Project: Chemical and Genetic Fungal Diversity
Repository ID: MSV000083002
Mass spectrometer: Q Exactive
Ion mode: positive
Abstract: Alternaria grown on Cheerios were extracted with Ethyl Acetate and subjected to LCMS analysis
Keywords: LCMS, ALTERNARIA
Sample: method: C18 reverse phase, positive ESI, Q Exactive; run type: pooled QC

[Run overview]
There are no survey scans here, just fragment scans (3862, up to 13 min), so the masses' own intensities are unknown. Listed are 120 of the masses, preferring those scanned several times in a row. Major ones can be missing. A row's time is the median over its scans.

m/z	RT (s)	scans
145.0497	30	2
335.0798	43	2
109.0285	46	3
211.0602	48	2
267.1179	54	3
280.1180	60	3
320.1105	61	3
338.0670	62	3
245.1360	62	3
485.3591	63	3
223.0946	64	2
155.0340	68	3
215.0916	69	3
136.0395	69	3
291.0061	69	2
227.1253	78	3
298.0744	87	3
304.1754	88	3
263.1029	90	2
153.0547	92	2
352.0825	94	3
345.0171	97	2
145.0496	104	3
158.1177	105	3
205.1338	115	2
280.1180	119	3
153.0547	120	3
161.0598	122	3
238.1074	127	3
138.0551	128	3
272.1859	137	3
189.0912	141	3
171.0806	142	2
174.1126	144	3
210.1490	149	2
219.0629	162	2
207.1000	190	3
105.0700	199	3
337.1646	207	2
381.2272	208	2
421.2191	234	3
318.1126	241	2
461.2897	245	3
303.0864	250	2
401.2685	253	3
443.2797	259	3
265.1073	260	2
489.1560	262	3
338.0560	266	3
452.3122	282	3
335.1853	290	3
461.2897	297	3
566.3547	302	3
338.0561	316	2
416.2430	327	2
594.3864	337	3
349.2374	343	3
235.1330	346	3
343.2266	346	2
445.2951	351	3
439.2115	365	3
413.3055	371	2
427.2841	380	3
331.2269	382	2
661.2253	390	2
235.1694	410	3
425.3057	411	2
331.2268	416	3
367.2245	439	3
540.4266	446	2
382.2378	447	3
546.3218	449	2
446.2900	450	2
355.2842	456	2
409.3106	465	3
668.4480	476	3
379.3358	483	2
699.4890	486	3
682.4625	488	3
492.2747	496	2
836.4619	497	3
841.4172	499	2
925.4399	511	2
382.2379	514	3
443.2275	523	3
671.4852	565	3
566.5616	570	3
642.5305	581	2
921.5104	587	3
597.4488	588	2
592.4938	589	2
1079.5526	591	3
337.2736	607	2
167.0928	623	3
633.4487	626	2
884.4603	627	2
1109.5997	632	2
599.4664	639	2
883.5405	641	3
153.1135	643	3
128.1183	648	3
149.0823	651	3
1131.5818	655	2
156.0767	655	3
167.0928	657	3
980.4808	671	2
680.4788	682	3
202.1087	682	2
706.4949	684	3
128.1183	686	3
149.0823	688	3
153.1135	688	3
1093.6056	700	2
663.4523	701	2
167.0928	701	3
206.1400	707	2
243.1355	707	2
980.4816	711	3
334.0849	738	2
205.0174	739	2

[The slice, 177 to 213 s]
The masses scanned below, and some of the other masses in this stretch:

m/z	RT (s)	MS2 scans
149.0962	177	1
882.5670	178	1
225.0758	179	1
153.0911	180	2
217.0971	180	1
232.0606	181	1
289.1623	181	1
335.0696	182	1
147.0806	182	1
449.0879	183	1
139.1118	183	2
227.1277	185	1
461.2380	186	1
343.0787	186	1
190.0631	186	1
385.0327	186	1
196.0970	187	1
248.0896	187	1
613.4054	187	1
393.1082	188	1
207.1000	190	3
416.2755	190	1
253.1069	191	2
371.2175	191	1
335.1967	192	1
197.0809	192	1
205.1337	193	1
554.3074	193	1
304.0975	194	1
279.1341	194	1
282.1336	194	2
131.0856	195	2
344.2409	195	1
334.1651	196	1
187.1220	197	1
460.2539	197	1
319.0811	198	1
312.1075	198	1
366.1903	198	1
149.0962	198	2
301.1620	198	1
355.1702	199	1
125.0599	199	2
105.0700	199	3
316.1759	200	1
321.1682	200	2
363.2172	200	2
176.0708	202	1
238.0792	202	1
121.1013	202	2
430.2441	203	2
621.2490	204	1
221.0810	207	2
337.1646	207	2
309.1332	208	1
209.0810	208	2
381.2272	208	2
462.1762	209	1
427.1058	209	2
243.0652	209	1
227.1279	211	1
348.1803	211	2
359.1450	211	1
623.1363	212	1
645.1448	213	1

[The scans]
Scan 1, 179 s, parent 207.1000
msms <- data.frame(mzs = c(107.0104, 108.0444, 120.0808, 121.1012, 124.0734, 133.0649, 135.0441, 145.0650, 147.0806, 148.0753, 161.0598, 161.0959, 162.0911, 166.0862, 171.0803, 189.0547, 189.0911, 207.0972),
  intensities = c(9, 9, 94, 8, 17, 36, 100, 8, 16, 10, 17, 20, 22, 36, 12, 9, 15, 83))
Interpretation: Low-mass fragments fit 121.1012 C9H13+.

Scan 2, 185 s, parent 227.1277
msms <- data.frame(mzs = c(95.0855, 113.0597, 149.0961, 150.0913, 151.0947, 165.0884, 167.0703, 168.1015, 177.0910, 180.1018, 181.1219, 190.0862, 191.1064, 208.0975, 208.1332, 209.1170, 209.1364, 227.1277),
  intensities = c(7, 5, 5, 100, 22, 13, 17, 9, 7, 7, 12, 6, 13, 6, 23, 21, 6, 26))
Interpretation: Neutral losses: H2O to 209.1170, 2 H2O to 191.1064, CH2O2 to 181.1219. C12H19O4+; most likely C12H18O4 as [M+H]+. No structure assigned. Some main peaks are unassigned, so the spectrum may be mixed.

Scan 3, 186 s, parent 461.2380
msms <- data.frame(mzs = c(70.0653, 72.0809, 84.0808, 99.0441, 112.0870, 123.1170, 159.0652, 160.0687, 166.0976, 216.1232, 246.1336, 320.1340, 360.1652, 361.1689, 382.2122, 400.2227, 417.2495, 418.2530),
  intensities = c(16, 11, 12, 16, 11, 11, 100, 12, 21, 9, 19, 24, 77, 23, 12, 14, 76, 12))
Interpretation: Neutral losses: CO2 to 417.2495. Ion formula probably C23H33N4O6+. A better scan would help confirm this.

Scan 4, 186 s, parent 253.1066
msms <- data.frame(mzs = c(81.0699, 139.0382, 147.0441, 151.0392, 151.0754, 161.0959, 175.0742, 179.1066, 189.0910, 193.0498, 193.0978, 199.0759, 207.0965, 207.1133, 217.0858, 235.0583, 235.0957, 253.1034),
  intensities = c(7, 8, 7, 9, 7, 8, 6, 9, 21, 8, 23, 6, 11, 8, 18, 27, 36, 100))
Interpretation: Neutral losses: H2O to 235.0957, 2 H2O to 217.0858, CH2O2 + H2O to 189.0910, C2H2O3 to 179.1066. Low-mass fragments fit 81.0699 C6H9+.

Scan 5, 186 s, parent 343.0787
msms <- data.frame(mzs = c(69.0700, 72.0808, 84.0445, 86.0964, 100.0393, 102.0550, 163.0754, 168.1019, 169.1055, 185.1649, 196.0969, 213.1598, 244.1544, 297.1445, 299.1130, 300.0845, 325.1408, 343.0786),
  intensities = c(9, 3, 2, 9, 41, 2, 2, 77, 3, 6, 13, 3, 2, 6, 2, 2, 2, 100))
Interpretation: Low-mass fragments fit 100.0393 C4H6NO2+, 86.0964 C5H12N+, 69.0700 C5H9+.

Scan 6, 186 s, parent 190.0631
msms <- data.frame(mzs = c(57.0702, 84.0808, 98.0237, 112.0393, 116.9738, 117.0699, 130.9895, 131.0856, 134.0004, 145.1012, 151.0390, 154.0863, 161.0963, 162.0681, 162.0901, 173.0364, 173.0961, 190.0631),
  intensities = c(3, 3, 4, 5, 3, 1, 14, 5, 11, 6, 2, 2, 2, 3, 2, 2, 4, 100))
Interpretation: Neutral losses: NH3 to 173.0364, CO to 162.0681, C4H8 to 134.0004, C3H9N to 130.9895. Ion formula probably C8H13ClNO2+.

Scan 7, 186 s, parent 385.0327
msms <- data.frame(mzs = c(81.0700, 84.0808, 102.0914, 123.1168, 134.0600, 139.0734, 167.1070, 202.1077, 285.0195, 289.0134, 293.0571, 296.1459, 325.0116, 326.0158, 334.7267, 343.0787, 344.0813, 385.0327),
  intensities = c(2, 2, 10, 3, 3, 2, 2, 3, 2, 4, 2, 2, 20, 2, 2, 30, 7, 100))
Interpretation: Neutral losses: C2H4O2 to 325.0116. Ion formula probably C14H16Cl2N2NaO5+. This ion alone may not settle the call.

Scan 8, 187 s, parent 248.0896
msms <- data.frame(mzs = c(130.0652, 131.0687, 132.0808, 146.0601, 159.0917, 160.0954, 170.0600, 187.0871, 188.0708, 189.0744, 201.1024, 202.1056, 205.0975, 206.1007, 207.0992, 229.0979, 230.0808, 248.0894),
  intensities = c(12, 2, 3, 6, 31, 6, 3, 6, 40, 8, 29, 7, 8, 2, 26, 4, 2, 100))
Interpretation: Ion formula probably C11H15NNaO4+. A better scan would help confirm this.

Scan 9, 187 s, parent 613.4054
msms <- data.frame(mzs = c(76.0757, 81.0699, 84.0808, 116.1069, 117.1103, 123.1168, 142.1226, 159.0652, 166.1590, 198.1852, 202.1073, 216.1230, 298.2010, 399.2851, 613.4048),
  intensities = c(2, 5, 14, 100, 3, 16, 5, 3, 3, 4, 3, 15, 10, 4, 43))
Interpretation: C32H57N2O9+; most likely C32H56N2O9 as [M+H]+. No structure assigned.

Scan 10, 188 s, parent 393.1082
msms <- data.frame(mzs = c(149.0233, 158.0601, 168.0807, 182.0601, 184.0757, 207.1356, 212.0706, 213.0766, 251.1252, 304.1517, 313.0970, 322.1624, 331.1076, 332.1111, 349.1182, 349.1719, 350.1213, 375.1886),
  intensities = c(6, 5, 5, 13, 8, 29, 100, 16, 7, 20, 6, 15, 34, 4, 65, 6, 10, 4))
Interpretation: Neutral losses: CO2 to 349.1182. Ion formula probably C21H17N2O6+.

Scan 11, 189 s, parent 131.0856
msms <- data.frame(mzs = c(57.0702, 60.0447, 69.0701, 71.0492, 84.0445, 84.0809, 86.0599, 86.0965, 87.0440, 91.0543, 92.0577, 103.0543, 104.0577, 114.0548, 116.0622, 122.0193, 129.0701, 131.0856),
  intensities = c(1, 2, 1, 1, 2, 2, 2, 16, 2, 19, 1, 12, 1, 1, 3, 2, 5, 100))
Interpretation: Neutral losses: C2H4 to 103.0543. Low-mass fragments fit 129.0701 C10H9+, 103.0543 C8H7+, 91.0543 C7H7+.

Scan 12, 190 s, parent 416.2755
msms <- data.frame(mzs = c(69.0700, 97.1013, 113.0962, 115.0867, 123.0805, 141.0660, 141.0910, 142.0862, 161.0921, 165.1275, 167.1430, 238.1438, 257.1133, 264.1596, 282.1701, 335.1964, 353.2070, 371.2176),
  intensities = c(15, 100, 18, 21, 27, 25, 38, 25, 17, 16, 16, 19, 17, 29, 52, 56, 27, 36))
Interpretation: Neutral losses: C2H7N to 371.2176. Low-mass fragments fit 142.0862 C7H12NO2+, 141.0910 C8H13O2+, 141.0660 C6H9N2O2+, 123.0805 C8H11O+, 97.1013 C7H13+. Candidate ion formulas, none certain: C20H38N3O6+ 0.53. Top candidate: [M+H]+ of C20H37N3O6.

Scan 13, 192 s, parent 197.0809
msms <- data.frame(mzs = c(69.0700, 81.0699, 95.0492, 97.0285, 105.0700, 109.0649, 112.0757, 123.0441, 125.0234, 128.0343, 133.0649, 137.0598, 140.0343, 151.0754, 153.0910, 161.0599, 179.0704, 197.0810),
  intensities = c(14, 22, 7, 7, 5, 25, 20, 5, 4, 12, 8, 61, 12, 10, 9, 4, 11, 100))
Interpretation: Neutral losses: H2O to 179.0704, CO2 to 153.0910, CH2O2 to 151.0754, C2H4O2 to 137.0598. C10H13O4+; most likely C10H12O4 as [M+H]+. No structure assigned.

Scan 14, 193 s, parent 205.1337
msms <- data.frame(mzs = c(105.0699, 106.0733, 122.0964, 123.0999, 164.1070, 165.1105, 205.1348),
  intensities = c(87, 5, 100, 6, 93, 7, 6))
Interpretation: Peaks explained: 164.1070 C10H14NO+, 122.0964 C8H12N+, 105.0699 C8H9+. Composition C12H17N2O+; not identified further.

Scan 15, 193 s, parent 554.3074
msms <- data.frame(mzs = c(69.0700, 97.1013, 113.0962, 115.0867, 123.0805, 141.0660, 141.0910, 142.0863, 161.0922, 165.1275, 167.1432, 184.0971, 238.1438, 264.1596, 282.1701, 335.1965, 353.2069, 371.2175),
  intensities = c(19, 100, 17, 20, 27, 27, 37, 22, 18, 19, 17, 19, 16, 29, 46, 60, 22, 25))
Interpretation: Low-mass fragments fit 142.0863 C7H12NO2+, 141.0910 C8H13O2+, 141.0660 C6H9N2O2+, 123.0805 C8H11O+, 97.1013 C7H13+. Candidate ion formulas, none certain: C27H44N3O9+ 0.22.

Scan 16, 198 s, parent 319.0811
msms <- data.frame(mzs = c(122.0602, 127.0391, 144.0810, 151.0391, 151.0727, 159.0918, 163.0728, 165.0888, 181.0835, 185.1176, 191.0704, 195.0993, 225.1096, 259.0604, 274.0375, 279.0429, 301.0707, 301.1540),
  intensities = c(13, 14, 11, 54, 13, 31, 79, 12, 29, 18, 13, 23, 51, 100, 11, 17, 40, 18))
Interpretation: Neutral losses: H2O to 301.0707, C2H4O2 to 259.0604. Likely SEK-4b, Cc1cc(O)cc2c1C(=O)CC(O)(Cc1cc(O)cc(=O)o1)O2 (C16H14O7, [M+H]+). Some main peaks are unassigned, so the spectrum may be mixed.

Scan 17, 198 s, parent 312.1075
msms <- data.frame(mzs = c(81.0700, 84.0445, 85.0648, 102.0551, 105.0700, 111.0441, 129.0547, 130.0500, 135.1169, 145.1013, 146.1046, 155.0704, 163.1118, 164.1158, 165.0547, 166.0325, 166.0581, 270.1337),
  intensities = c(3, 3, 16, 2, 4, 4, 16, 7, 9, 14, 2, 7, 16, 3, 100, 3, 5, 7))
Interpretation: Composition C14H18NO7+; not identified further. Class: Carboxylic acids and derivatives.

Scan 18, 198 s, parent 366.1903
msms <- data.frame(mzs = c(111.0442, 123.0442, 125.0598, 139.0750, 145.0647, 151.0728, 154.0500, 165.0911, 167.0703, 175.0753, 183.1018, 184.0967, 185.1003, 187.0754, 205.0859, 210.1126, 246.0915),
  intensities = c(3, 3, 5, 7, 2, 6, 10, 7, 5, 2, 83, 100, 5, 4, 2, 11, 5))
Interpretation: Ion formula probably C19H28NO6+. A better scan would help confirm this.

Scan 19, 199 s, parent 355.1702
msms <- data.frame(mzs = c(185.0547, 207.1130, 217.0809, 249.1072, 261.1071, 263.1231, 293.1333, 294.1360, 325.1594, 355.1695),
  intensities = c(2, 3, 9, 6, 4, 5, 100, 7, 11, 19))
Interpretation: Neutral losses: CH2O to 325.1594. Fragment formulas: 325.1594 C11H22N6NaO4+, 293.1333 C10H18N6NaO3+, 263.1231 C9H16N6NaO2+, 249.1072 C8H14N6NaO2+. Ion formula probably C12H24N6NaO5+.
Candidates for C12H24N6O5 [M+Na]+, with the chance of each: COCN(COC)c1nc(NCO)nc(N(COC)COC)n1 (0.20); COCNc1nc(N(CO)COC)nc(N(COC)COC)n1 (0.15); something else (0.65)

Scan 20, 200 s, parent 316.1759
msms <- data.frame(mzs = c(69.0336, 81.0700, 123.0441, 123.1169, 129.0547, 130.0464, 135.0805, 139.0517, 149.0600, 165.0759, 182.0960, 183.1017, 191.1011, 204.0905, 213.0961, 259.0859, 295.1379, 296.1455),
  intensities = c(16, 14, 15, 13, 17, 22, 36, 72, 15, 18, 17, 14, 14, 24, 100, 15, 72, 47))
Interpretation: C15H26NO6+; most likely C15H22O6 as [M+NH4]+. No structure assigned. Some main peaks are unassigned, so the spectrum may be mixed.

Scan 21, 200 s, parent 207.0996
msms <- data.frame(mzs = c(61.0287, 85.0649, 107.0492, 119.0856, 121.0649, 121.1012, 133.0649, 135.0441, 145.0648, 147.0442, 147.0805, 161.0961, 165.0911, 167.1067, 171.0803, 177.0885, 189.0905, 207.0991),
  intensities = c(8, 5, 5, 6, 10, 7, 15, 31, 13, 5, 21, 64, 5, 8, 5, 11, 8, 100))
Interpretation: Neutral losses: CH2O to 177.0885. Ion formula probably C10H16NaO3+. A better scan would help confirm this.

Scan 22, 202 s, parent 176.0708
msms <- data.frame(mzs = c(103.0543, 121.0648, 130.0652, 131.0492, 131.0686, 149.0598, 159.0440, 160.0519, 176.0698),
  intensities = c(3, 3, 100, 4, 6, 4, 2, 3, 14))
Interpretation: Neutral losses: CH2O2 to 130.0652. Likely Indole-3-acetic acid, O=C(O)Cc1c[nH]c2ccccc12 (C10H9NO2, [M+H]+). Class: Indoles and derivatives.
Candidates for C10H9NO2 [M+H]+, with the chance of each: Indole-3-acetic acid, O=C(O)Cc1c[nH]c2ccccc12 (0.75); something else (0.25)

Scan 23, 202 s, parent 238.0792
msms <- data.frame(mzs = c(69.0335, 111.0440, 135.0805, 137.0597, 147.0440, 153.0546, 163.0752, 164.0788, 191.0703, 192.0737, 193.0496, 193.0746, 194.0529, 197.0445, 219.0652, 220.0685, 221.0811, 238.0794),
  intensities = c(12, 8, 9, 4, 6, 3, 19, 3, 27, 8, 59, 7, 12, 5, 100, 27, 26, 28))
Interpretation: Tentatively Radicinin, CC=Cc1cc2c(c(=O)o1)C(=O)C(O)C(C)O2 (C12H12O5, [M+H]+). What was isolated is the M+1 isotope of that ion.

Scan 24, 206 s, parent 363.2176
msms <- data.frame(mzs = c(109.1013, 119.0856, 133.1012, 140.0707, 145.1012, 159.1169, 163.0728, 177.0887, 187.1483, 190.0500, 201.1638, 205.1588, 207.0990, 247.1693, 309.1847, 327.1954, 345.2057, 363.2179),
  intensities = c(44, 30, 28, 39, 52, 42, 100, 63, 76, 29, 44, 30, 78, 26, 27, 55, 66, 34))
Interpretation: Neutral losses: 2 H2O to 327.1954, C6H10O5 to 201.1638. Low-mass fragments fit 159.1169 C12H15+, 145.1012 C11H13+, 140.0707 C7H10NO2+, 119.0856 C9H11+, 109.1013 C8H13+.

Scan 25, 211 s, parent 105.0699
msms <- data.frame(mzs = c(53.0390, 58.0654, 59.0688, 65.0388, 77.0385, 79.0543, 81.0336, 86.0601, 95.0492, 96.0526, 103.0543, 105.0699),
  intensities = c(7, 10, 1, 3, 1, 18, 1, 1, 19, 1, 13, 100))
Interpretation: Composition C8H9+; not identified further.

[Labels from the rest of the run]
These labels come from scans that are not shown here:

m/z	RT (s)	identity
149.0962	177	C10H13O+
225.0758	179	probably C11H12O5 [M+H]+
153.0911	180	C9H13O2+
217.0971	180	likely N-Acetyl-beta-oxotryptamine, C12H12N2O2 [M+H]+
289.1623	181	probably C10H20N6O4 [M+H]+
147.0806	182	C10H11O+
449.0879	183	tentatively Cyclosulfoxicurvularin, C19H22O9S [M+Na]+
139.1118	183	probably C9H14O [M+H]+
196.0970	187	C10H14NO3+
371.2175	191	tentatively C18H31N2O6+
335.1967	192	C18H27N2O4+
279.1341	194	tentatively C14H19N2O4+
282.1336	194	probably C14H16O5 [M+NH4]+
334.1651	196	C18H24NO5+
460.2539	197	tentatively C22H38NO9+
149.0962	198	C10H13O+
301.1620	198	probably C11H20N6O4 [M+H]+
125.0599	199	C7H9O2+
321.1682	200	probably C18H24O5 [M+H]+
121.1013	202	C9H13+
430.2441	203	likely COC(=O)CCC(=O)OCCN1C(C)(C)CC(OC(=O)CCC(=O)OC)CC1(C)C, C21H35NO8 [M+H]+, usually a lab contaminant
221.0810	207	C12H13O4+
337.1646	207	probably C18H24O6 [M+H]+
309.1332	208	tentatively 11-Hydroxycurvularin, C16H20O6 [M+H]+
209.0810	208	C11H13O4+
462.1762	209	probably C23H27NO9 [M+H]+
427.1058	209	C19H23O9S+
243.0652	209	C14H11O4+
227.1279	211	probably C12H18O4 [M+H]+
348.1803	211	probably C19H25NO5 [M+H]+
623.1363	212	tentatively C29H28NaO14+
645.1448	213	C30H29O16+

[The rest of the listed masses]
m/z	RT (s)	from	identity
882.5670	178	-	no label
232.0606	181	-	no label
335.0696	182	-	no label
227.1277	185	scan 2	probably C12H18O4 [M+H]+ (the spectrum may be mixed)
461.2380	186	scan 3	tentatively C23H33N4O6+
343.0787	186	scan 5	no label
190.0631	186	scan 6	tentatively C8H13ClNO2+
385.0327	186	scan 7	tentatively C14H16Cl2N2NaO5+
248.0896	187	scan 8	tentatively C11H15NNaO4+
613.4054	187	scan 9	probably C32H56N2O9 [M+H]+
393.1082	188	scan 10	tentatively C21H17N2O6+
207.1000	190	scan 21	tentatively C10H16NaO3+
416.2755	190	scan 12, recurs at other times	no label (perhaps background, or a peak's tail)
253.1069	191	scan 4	no label
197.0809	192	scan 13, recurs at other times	probably C10H12O4 [M+H]+ (perhaps background, or a peak's tail)
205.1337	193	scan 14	C12H17N2O+
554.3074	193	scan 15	no label
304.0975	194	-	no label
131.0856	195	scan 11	no label
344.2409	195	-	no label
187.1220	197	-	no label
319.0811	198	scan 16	likely SEK-4b, C16H14O7 [M+H]+ (the spectrum may be mixed)
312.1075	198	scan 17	C14H18NO7+
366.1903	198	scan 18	tentatively C19H28NO6+
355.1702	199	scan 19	tentatively C12H24N6NaO5+
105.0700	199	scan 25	probably C8H9+
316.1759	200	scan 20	probably C15H22O6 [M+NH4]+ (the spectrum may be mixed)
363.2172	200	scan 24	no label
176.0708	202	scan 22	likely Indole-3-acetic acid, C10H9NO2 [M+H]+
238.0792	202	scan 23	perhaps an isotope peak of C12H13O5+
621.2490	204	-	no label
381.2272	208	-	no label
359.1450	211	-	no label